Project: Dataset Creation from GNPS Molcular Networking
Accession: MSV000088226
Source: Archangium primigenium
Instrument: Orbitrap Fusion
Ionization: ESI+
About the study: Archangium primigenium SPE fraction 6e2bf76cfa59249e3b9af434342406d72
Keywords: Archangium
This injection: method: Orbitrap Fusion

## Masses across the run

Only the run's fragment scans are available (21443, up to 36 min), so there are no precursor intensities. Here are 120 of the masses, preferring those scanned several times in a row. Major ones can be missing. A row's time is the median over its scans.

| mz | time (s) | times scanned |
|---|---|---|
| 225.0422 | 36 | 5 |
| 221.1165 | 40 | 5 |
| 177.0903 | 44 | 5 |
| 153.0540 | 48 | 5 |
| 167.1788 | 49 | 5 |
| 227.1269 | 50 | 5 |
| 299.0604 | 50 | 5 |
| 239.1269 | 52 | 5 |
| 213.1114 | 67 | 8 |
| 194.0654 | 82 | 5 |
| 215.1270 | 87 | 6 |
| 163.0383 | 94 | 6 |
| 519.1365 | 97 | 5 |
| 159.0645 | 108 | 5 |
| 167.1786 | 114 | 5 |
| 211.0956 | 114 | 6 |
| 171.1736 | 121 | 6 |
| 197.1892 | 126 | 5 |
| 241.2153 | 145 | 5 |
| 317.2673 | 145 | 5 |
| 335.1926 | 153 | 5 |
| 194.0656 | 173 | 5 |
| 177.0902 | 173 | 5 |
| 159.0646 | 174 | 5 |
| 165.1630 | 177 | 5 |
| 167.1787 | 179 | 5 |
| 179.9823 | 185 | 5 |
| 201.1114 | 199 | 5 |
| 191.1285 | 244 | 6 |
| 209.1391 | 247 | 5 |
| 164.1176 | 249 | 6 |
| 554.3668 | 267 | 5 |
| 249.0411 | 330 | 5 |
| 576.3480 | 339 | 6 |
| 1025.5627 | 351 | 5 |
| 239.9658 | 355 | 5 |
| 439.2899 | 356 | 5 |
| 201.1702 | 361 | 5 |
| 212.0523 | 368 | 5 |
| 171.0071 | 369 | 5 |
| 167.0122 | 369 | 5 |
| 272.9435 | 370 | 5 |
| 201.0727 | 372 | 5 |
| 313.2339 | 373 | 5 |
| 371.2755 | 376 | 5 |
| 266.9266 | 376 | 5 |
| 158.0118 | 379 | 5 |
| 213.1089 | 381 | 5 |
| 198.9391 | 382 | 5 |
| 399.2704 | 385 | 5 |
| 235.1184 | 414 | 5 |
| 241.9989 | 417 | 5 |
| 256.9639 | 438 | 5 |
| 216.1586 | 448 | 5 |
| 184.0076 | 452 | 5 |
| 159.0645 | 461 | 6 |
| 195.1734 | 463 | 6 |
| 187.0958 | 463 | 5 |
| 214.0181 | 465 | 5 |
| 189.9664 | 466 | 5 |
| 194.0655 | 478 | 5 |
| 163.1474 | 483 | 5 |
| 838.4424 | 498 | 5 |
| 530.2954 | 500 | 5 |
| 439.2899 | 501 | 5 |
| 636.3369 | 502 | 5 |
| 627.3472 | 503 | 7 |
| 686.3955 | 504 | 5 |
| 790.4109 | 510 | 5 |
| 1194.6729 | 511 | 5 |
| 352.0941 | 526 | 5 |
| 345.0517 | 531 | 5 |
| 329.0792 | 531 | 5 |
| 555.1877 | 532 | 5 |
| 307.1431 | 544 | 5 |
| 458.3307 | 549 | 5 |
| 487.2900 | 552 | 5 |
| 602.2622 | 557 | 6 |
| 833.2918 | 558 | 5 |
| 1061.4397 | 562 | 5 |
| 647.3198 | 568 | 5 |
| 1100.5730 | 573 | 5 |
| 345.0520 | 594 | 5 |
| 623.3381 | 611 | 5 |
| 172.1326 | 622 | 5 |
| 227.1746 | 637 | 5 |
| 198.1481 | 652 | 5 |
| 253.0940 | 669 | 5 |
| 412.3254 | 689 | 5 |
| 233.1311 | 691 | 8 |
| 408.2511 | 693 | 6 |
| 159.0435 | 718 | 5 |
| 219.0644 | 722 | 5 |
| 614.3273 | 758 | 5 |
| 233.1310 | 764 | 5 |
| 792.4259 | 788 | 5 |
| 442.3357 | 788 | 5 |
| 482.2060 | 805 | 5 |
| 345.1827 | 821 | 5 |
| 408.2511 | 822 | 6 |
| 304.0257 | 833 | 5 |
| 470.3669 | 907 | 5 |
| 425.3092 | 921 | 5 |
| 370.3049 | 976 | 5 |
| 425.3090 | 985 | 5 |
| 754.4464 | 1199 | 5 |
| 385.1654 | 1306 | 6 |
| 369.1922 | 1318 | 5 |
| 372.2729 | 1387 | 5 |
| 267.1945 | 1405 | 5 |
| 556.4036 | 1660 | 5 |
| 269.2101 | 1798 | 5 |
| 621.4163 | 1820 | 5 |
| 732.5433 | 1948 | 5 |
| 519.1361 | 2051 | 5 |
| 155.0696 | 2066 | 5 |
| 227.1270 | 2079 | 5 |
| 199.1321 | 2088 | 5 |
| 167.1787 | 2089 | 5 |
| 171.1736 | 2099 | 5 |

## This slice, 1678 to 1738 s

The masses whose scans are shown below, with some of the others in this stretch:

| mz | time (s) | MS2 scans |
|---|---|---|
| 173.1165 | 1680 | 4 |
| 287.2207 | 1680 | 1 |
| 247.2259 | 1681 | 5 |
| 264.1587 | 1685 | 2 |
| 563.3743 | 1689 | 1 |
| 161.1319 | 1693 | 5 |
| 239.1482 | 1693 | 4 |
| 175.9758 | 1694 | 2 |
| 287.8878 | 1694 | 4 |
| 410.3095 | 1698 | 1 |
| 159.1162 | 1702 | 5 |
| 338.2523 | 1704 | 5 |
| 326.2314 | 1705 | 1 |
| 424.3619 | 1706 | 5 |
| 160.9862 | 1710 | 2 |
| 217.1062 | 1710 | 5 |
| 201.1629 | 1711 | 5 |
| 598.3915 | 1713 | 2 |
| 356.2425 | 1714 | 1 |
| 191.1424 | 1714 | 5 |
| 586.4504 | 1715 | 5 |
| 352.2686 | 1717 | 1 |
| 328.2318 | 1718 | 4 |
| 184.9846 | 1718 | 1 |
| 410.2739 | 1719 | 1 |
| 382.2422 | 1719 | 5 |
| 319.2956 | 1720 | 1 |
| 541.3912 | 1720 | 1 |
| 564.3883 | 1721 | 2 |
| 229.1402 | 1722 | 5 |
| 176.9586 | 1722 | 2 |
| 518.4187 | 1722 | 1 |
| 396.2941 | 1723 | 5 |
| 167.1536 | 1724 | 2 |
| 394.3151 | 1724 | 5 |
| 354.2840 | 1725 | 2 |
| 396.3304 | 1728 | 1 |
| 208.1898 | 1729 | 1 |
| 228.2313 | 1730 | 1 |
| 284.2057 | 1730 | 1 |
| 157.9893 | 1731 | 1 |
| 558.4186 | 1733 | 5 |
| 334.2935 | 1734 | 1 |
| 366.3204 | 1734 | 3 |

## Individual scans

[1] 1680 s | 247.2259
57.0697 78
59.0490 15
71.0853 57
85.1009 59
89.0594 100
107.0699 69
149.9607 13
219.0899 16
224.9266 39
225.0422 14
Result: Tentatively 2-(2-decoxyethoxy)ethanol, CCCCCCCCCCOCCOCCO or a related isomer (C14H30O3, [M+H]+). Estimated probability 0.51. Likely class: Organooxygen compounds.
Peak assignments: 57.0697 = C4H9+ loss of C10H22O3; 59.0490 = C3H7O+ loss of C11H24O2; 71.0853 = C5H11+ loss of C9H20O3; 85.1009 = C6H13+ loss of C8H18O3; 107.0699 = C4H11O3+ loss of C10H20
Candidates for C14H30O3 [M+H]+, with the chance of each: 2-(2-decoxyethoxy)ethanol, CCCCCCCCCCOCCOCCO 0.38; none of these 0.62

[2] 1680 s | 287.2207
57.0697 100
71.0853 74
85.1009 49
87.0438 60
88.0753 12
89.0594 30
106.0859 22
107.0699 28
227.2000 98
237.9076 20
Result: C16H31O4+; most likely C16H30O4 as [M+H]+. No structure assigned. Estimated probability 0.87.
Peak assignments: 57.0697 = C4H9+; 71.0853 = C5H11+; 85.1009 = C6H13+; 87.0438 = C4H7O2+; 107.0699 = C4H11O3+ loss of C12H20O; 227.2000 = C14H27O2+ loss of C2H4O2

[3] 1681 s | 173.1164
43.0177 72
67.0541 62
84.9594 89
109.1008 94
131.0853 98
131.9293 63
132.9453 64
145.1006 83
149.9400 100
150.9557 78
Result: C9H17O3+; most likely C9H16O3 as [M+H]+. No structure assigned.

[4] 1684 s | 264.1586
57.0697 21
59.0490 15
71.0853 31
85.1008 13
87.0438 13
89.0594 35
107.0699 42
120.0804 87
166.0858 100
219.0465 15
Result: Tentatively 2-(4-methylpentanoylamino)-3-phenylpropanoic acid, CC(C)CCC(=O)NC(Cc1ccccc1)C(=O)O or a related isomer (C15H21NO3, [M+H]+). Estimated probability 0.51. Likely class: Carboxylic acids and derivatives.
Peak assignments: 57.0697 = C4H9+; 59.0490 = C3H7O+; 71.0853 = C5H11+ loss of C10H11NO3; 85.1008 = C6H13+ loss of C9H9NO3; 87.0438 = C4H7O2+ loss of C11H15NO; 107.0699 = C4H11O3+ loss of C11H11N; 120.0804 = C8H10N+ loss of C7H12O3; 166.0858 = C9H12NO2+ loss of C6H10O

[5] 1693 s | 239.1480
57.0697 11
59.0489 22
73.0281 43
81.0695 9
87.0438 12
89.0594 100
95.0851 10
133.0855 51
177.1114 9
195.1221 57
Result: Tentatively pentaethylene glycol, OCCOCCOCCOCCOCCO or a related isomer (C10H22O6, [M+H]+). Estimated probability 0.56. Likely class: Organooxygen compounds.
Peak assignments: 57.0697 = C4H9+ loss of C6H14O6; 59.0489 = C3H7O+ loss of C7H16O5; 73.0281 = C3H5O2+; 81.0695 = C6H9+; 87.0438 = C4H7O2+; 89.0594 = C4H9O2+ loss of C6H14O4; 95.0851 = C7H11+; 133.0855 = C6H13O3+ loss of C4H10O3; 177.1114 = C8H17O4+ loss of C2H6O2; 195.1221 = C8H19O5+ loss of C2H4O
Candidates for C10H22O6 [M+H]+, with the chance of each: pentaethylene glycol, OCCOCCOCCOCCOCCO 0.42; none of these 0.58

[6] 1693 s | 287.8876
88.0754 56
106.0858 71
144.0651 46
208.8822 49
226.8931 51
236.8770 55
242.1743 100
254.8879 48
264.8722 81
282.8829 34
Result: Not annotated.

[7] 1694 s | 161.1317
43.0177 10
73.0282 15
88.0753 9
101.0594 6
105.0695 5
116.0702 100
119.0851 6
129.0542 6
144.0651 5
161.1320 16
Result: Ion formula C12H17+; adduct and structure open. Another ion of the same compound would help confirm this. Much of the strong signal is not assigned to this ion.

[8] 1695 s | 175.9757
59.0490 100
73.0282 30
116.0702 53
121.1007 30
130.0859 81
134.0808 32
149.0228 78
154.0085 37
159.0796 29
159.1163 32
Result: No confident match or formula.

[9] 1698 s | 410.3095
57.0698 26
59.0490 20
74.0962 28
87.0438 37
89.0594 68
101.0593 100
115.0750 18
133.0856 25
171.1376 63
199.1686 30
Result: Tentative composition C20H44NO7+. Estimated probability 0.88.
Peak assignments: 57.0698 = C4H9+; 59.0490 = C3H7O+; 87.0438 = C4H7O2+; 89.0594 = C4H9O2+; 101.0593 = C5H9O2+; 115.0750 = C6H11O2+; 133.0856 = C6H13O3+; 171.1376 = C10H19O2+; 199.1686 = C12H23O2+

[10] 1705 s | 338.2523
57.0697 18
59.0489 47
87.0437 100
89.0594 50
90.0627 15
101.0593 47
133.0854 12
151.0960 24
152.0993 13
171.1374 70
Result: C16H36NO6+; most likely C16H32O6 as [M+NH4]+. No structure assigned. Estimated probability 0.90.
Peak assignments: 57.0697 = C4H9+; 59.0489 = C3H7O+; 87.0437 = C4H7O2+; 89.0594 = C4H9O2+; 101.0593 = C5H9O2+; 133.0854 = C6H13O3+; 151.0960 = C6H15O4+ loss of C10H21NO2; 171.1374 = C10H19O2+

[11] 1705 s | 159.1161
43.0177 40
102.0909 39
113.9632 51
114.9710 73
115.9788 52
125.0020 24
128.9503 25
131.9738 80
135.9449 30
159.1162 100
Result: Ion formula C12H15+; adduct and structure open. Another ion of the same compound would help confirm this.

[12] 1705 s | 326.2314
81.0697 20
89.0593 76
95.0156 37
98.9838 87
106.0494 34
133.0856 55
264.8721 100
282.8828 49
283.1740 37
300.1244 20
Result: Tentative composition C18H32NO4+. Much of the strong signal is not assigned to this ion.

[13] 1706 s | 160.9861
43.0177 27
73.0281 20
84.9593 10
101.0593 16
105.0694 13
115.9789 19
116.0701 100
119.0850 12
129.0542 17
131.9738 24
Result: Not annotated.

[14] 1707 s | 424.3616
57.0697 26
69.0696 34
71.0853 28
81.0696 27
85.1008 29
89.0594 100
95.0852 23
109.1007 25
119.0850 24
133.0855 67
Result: Likely Laureth-5, CCCCCCCCCCCCOCCOCCOCCOCCOCCO or a close isomer (C22H46O6, [M+NH4]+). Estimated probability 0.76.
Peak assignments: 57.0697 = C4H9+; 69.0696 = C5H9+; 71.0853 = C5H11+; 81.0696 = C6H9+; 85.1008 = C6H13+; 95.0852 = C7H11+; 109.1007 = C8H13+; 119.0850 = C9H11+
Candidates for C22H46O6 [M+NH4]+, with the chance of each: Laureth-5, CCCCCCCCCCCCOCCOCCOCCOCCOCCO 0.26; CCCCCCC(C)CCCCOCCOCCOCCOCCOCCO 0.03; CCCCCCCCC(C)CCOCCOCCOCCOCCOCCO 0.03; none of these 0.68

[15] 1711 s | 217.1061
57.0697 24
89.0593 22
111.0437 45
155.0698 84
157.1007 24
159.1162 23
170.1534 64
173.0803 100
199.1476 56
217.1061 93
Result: Tentatively Lactone G (AA-DEG), O=C1CCCCC(=O)OCCOCCO1 or a related isomer (C10H16O5, [M+H]+). Estimated probability 0.53.
Peak assignments: 57.0697 = C4H9+ loss of C6H8O5; 89.0593 = C4H9O2+ loss of C6H8O3; 111.0437 = C6H7O2+ loss of C4H10O3; 155.0698 = C8H11O3+ loss of C2H6O2; 173.0803 = C8H13O4+ loss of C2H4O; 217.1061 = precursor
Candidates for C10H16O5 [M+H]+, with the chance of each: Lactone G (AA-DEG), O=C1CCCCC(=O)OCCOCCO1 0.25; none of these 0.75

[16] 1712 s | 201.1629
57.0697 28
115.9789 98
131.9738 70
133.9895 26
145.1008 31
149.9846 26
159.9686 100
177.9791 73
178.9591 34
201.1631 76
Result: Tentative composition C15H21+. Much of the strong signal is not assigned to this ion.

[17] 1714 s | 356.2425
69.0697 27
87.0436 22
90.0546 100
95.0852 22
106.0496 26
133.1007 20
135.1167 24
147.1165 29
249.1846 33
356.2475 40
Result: Ranked ion formulas (unconfirmed): C19H34NO5+, score 0.60. Assuming C19H34NO5+: fragments: 249.1846 C16H25O2+, 147.1165 C11H15+, 135.1167 C10H15+, 133.1007 C10H13+, 106.0496 C3H8NO3+, 95.0852 C7H11+, 90.0546 C3H8NO2+, 87.0436 C4H7O2+, 69.0697 C5H9+. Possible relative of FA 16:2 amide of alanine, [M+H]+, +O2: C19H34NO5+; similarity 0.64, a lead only.

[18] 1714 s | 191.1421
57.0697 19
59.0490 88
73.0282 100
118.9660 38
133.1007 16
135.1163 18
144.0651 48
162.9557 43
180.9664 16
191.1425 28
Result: Tentative composition C13H19O+. Much of the strong signal is not assigned to this ion.

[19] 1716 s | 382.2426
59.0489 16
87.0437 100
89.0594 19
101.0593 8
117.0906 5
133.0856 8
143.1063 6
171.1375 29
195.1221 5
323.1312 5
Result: By mass alone: 171.1375 C10H19O2+, 143.1063 C8H15O2+, 133.0856 C6H13O3+, 117.0906 C6H13O2+, 101.0593 C5H9O2+, 89.0594 C4H9O2+, 87.0437 C4H7O2+, 59.0489 C3H7O+. Commonly read as 89.0594 (polyethylene glycol unit), though other structures fit. Ranked ion formulas (unconfirmed): C17H36NO8+, score 0.17.

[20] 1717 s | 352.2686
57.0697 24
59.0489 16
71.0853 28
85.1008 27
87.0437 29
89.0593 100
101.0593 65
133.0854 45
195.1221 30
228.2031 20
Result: C17H38NO6+; most likely C17H34O6 as [M+NH4]+. No structure assigned. Estimated probability 0.90.
Peak assignments: 57.0697 = C4H9+; 59.0489 = C3H7O+; 71.0853 = C5H11+; 85.1008 = C6H13+; 87.0437 = C4H7O2+; 89.0593 = C4H9O2+; 101.0593 = C5H9O2+; 133.0854 = C6H13O3+; 195.1221 = C8H19O5+ loss of C9H19NO

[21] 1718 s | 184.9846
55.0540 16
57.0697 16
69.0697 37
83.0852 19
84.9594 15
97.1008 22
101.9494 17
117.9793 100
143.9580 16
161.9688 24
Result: Not annotated.

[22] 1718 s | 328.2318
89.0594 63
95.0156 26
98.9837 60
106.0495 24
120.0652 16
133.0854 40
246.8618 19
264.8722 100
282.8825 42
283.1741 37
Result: Tentative composition C14H34NO7+.

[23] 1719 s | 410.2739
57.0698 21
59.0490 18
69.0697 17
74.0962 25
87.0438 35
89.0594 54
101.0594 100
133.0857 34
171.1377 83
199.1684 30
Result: Ranked ion formulas (unconfirmed): C19H40NO8+, score 0.51. Assuming C19H40NO8+: assigned product ions: 199.1684 C12H23O2+, 171.1377 C10H19O2+, 133.0857 C6H13O3+, 101.0594 C5H9O2+, 89.0594 C4H9O2+, 87.0438 C4H7O2+, 69.0697 C5H9+, 59.0490 C3H7O+, 57.0698 C4H9+.

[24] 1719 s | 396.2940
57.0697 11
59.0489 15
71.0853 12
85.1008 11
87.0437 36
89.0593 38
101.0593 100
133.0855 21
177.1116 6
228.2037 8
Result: C19H42NO7+; most likely C19H38O7 as [M+NH4]+. No structure assigned. Estimated probability 0.83.
Peak assignments: 57.0697 = C4H9+; 59.0489 = C3H7O+; 71.0853 = C5H11+; 85.1008 = C6H13+; 87.0437 = C4H7O2+; 89.0593 = C4H9O2+; 101.0593 = C5H9O2+; 133.0855 = C6H13O3+; 177.1116 = C8H17O4+

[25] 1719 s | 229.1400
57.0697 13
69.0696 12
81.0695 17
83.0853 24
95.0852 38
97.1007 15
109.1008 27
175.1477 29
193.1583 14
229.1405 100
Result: C10H22NaO4+; most likely C10H22O4 as [M+Na]+. No structure assigned. Estimated probability 0.86. Likely class: Organooxygen compounds. Another ion of the same compound would help confirm this.
Peak assignments: 57.0697 = C4H9+ loss of C6H13NaO4; 69.0696 = C5H9+; 81.0695 = C6H9+; 83.0853 = C6H11+; 95.0852 = C7H11+; 97.1007 = C7H13+; 109.1008 = C8H13+; 229.1405 = precursor

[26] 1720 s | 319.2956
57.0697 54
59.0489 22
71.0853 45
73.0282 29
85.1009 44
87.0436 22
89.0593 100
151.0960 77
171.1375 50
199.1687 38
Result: By mass alone: 89.0593 C4H9O2+, 87.0436 C4H7O2+, 85.1009 C6H13+, 73.0282 C3H5O2+, 71.0853 C5H11+, 59.0489 C3H7O+, 57.0697 C4H9+. Commonly read as 89.0593 (polyethylene glycol unit), though other structures fit.

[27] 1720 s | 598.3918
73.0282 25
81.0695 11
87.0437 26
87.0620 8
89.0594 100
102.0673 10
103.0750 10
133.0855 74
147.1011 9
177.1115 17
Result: By mass alone: 147.1011 C7H15O3+, 133.0855 C6H13O3+, 103.0750 C5H11O2+, 89.0594 C4H9O2+, 87.0437 C4H7O2+, 81.0695 C6H9+, 73.0282 C3H5O2+. Commonly read as 133.0855 (polyethylene glycol unit), 89.0594 (polyethylene glycol unit), though other structures fit. Ranked ion formulas (unconfirmed): C32H56NO9+, score 0.37.

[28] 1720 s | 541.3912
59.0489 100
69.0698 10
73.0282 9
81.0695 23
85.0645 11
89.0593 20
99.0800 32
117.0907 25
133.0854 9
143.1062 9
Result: C27H57O10+; most likely C27H56O10 as [M+H]+. No structure assigned. A better scan would help confirm this. Estimated probability 0.74.
Peak assignments: 59.0489 = C3H7O+; 69.0698 = C5H9+; 73.0282 = C3H5O2+; 81.0695 = C6H9+; 85.0645 = C5H9O+; 89.0593 = C4H9O2+; 99.0800 = C6H11O+; 117.0907 = C6H13O2+; 133.0854 = C6H13O3+; 143.1062 = C8H15O2+

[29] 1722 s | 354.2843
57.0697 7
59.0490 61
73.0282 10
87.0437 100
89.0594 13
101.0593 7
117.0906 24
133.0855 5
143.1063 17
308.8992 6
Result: C17H40NO6+; most likely C17H36O6 as [M+NH4]+. No structure assigned. Estimated probability 0.82.
Peak assignments: 57.0697 = C4H9+; 59.0490 = C3H7O+; 73.0282 = C3H5O2+; 87.0437 = C4H7O2+; 89.0594 = C4H9O2+; 101.0593 = C5H9O2+; 117.0906 = C6H13O2+; 133.0855 = C6H13O3+; 143.1063 = C8H15O2+
Candidates for C17H36O6 [M+NH4]+, with the chance of each: CCOCC(C)OCC(C)OCC(C)OCC(C)OCC(C)O 0.10; CCOC(C)COC(C)COC(C)COC(C)COC(C)CO 0.04; none of these 0.86

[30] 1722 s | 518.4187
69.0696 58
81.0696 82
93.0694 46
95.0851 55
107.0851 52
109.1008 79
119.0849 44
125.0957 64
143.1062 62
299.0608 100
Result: By mass alone: 143.1062 C8H15O2+, 125.0957 C8H13O+, 119.0849 C9H11+, 109.1008 C8H13+, 107.0851 C8H11+, 95.0851 C7H11+, 93.0694 C7H9+, 81.0696 C6H9+, 69.0696 C5H9+.

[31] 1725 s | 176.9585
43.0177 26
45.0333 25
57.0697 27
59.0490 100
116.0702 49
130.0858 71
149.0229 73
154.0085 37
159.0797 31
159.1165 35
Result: Not annotated.

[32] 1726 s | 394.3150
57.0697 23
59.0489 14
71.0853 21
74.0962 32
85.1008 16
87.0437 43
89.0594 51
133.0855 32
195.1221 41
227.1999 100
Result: Tentative composition C20H44NO6+. Estimated probability 0.84.
Peak assignments: 57.0697 = C4H9+; 59.0489 = C3H7O+; 71.0853 = C5H11+; 85.1008 = C6H13+; 87.0437 = C4H7O2+; 89.0594 = C4H9O2+; 133.0855 = C6H13O3+; 195.1221 = C8H19O5+ loss of C12H25NO

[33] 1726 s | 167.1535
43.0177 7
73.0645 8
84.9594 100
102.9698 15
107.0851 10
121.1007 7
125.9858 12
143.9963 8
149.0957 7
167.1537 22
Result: Tentative composition C10H19N2+. This spectrum alone may not be enough to confirm it. Much of the strong signal is not assigned to this ion.

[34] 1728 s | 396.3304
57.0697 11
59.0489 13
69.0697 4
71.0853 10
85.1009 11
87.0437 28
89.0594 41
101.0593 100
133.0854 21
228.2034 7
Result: C20H46NO6+; most likely C20H42O6 as [M+NH4]+. No structure assigned. Estimated probability 0.87.
Peak assignments: 57.0697 = C4H9+; 59.0489 = C3H7O+; 71.0853 = C5H11+; 85.1009 = C6H13+; 87.0437 = C4H7O2+; 89.0594 = C4H9O2+; 101.0593 = C5H9O2+; 133.0854 = C6H13O3+
Candidates for C20H42O6 [M+NH4]+, with the chance of each: 2-[2-[2-[2-(2-decoxyethoxy)ethoxy]ethoxy]ethoxy]ethanol, CCCCCCCCCCOCCOCCOCCOCCOCCO 0.20; CCCCCCCCC(C)OCCOCCOCCOCCOCCO 0.06; CCCCCCC(C)CCOCCOCCOCCOCCOCCO 0.03; none of these 0.71

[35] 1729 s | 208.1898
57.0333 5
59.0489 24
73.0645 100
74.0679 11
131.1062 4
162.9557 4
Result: C10H26NO3+; most likely C10H22O3 as [M+NH4]+. No structure assigned. Estimated probability 0.88.
Peak assignments: 57.0333 = C3H5O+; 59.0489 = C3H7O+; 73.0645 = C4H9O+

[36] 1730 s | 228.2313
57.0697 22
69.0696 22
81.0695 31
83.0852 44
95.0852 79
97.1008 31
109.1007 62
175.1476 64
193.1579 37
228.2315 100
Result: Ion formula C14H30NO+; adduct and structure open. Estimated probability 0.97.
Peak assignments: 57.0697 = C4H9+ loss of C10H21NO; 69.0696 = C5H9+ loss of C9H21NO; 81.0695 = C6H9+; 83.0852 = C6H11+ loss of C8H19NO; 95.0852 = C7H11+; 97.1008 = C7H13+ loss of C7H17NO; 109.1007 = C8H13+; 228.2315 = precursor

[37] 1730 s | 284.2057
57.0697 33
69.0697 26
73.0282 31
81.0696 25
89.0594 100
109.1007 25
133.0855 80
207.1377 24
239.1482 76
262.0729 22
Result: Tentative composition C12H30NO6+. This spectrum alone may not be enough to confirm it. Estimated probability 0.75.
Peak assignments: 57.0697 = C4H9+; 69.0697 = C5H9+; 73.0282 = C3H5O2+; 81.0696 = C6H9+; 89.0594 = C4H9O2+; 109.1007 = C8H13+; 133.0855 = C6H13O3+; 239.1482 = C10H23O6+ loss of C2H7N
Candidates for C12H26O6 [M+NH4]+, with the chance of each: 3,6,9,12,15-Pentaoxaheptadecan-1-ol, CCOCCOCCOCCOCCOCCO 0.39; none of these 0.61

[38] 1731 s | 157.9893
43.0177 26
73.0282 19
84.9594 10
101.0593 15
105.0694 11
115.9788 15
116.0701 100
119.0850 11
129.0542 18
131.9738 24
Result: Neutral losses: C2H2O to 115.9788. By mass alone: 43.0177 C2H3O+.

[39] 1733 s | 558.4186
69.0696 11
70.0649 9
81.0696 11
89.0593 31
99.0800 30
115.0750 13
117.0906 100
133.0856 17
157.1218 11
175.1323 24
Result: Tentatively PPG (9), CC(O)COC(C)COC(C)COC(C)COC(C)COC(C)COC(C)COC(C)COC(C)CO or a related isomer (C27H56O10, [M+NH4]+). Estimated probability 0.69. Likely class: Organooxygen compounds.
Peak assignments: 69.0696 = C5H9+; 81.0696 = C6H9+; 89.0593 = C4H9O2+; 99.0800 = C6H11O+; 115.0750 = C6H11O2+; 117.0906 = C6H13O2+; 133.0856 = C6H13O3+; 157.1218 = C9H17O2+; 175.1323 = C9H19O3+
Candidates for C27H56O10 [M+NH4]+, with the chance of each: PPG (9), CC(O)COC(C)COC(C)COC(C)COC(C)COC(C)COC(C)COC(C)COC(C)CO 0.21; none of these 0.79

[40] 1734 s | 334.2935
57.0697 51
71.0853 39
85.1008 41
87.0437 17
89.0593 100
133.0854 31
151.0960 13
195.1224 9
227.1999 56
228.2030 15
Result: Tentative composition C18H40NO4+. Estimated probability 0.59.
Peak assignments: 57.0697 = C4H9+; 71.0853 = C5H11+; 85.1008 = C6H13+; 87.0437 = C4H7O2+; 151.0960 = C6H15O4+ loss of C12H25N
Candidates for C18H36O4 [M+NH4]+, with the chance of each: 2-[2-(2-dodec-1-enoxyethoxy)ethoxy]ethanol, CCCCCCCCCCC=COCCOCCOCCO 0.25; none of these 0.75

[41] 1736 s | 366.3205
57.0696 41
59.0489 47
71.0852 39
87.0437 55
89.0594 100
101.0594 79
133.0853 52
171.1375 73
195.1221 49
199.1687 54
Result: Tentatively 2-[2-[2-(2-undecoxyethoxy)ethoxy]ethoxy]ethanol, CCCCCCCCCCCOCCOCCOCCOCCO or a related isomer (C19H40O5, [M+NH4]+). Estimated probability 0.52.
Peak assignments: 57.0696 = C4H9+; 59.0489 = C3H7O+; 71.0852 = C5H11+; 87.0437 = C4H7O2+; 101.0594 = C5H9O2+; 171.1375 = C10H19O2+; 195.1221 = C8H19O5+ loss of C11H25N; 199.1687 = C12H23O2+
Candidates for C19H40O5 [M+NH4]+, with the chance of each: 2-[2-[2-(2-undecoxyethoxy)ethoxy]ethoxy]ethanol, CCCCCCCCCCCOCCOCCOCCOCCO 0.14; none of these 0.86

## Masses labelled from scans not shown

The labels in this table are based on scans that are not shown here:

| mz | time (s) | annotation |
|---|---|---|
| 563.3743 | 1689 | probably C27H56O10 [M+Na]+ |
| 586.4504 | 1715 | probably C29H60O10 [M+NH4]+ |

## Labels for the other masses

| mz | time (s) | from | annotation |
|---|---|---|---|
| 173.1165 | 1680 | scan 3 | probably C9H16O3 [M+H]+ |
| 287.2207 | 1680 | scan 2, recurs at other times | probably C16H30O4 [M+H]+ (perhaps background, or a peak's tail) |
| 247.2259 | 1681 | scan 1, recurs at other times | tentatively 2-(2-decoxyethoxy)ethanol or an isomer, C14H30O3 [M+H]+, usually a lab contaminant (perhaps background, or a peak's tail) |
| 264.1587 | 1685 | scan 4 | tentatively 2-(4-methylpentanoylamino)-3-phenylpropanoic acid or an isomer, C15H21NO3 [M+H]+ |
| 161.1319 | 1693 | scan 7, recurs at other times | probably C12H17+ (the spectrum may be mixed) (perhaps background, or a peak's tail) |
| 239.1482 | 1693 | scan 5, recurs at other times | tentatively pentaethylene glycol or an isomer, C10H22O6 [M+H]+, usually a lab contaminant (perhaps background, or a peak's tail) |
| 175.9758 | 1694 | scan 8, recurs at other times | unknown (perhaps background, or a peak's tail) |
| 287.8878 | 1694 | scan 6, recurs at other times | unknown (perhaps background, or a peak's tail) |
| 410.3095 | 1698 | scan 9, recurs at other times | tentatively C20H44NO7+ (perhaps background, or a peak's tail) |
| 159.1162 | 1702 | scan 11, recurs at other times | probably C12H15+ (perhaps background, or a peak's tail) |
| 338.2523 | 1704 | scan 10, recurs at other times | probably C16H32O6 [M+NH4]+ (perhaps background, or a peak's tail) |
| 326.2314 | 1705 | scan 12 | tentatively C18H32NO4+ (the spectrum may be mixed) |
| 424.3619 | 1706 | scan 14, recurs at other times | likely Laureth-5 or an isomer, C22H46O6 [M+NH4]+, usually a lab contaminant (perhaps background, or a peak's tail) |
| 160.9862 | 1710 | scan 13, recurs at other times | unknown (perhaps background, or a peak's tail) |
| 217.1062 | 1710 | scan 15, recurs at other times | tentatively Lactone G (AA-DEG) or an isomer, C10H16O5 [M+H]+, usually a lab contaminant (perhaps background, or a peak's tail) |
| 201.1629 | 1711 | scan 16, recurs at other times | tentatively C15H21+ (the spectrum may be mixed) (perhaps background, or a peak's tail) |
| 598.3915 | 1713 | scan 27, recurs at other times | unknown (perhaps background, or a peak's tail) |
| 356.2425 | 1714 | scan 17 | unknown |
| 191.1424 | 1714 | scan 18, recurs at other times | tentatively C13H19O+ (the spectrum may be mixed) (perhaps background, or a peak's tail) |
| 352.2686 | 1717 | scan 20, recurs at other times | probably C17H34O6 [M+NH4]+ (perhaps background, or a peak's tail) |
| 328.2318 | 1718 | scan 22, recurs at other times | tentatively C14H34NO7+ (perhaps background, or a peak's tail) |
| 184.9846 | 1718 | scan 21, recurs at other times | unknown (perhaps background, or a peak's tail) |
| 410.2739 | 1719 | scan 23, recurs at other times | unknown (perhaps background, or a peak's tail) |
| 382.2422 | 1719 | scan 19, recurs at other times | unknown (perhaps background, or a peak's tail) |
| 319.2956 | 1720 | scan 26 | unknown |
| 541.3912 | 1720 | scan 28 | probably C27H56O10 [M+H]+ |
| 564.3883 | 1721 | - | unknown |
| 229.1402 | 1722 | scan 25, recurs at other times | probably C10H22O4 [M+Na]+ (perhaps background, or a peak's tail) |
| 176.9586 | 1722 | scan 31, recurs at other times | unknown (perhaps background, or a peak's tail) |
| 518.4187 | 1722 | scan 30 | unknown |
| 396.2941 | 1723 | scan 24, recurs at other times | probably C19H38O7 [M+NH4]+ (perhaps background, or a peak's tail) |
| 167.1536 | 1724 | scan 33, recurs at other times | tentatively C10H19N2+ (the spectrum may be mixed) (perhaps background, or a peak's tail) |
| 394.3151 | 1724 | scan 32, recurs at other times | tentatively C20H44NO6+ (perhaps background, or a peak's tail) |
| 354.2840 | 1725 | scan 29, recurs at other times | probably C17H36O6 [M+NH4]+ (perhaps background, or a peak's tail) |
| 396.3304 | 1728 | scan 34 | probably C20H42O6 [M+NH4]+ |
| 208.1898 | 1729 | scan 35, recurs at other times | probably C10H22O3 [M+NH4]+ (perhaps background, or a peak's tail) |
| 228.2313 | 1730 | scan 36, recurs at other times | C14H30NO+ (perhaps background, or a peak's tail) |
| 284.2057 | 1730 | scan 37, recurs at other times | tentatively C12H30NO6+ (perhaps background, or a peak's tail) |
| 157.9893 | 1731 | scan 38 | unknown |
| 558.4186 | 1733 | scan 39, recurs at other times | tentatively PPG (9) or an isomer, C27H56O10 [M+NH4]+, usually a lab contaminant (perhaps background, or a peak's tail) |
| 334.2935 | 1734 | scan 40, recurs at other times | tentatively C18H40NO4+ (perhaps background, or a peak's tail) |
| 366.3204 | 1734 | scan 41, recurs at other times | tentatively 2-[2-[2-(2-undecoxyethoxy)ethoxy]ethoxy]ethanol or an isomer, C19H40O5 [M+NH4]+, usually a lab contaminant (perhaps background, or a peak's tail) |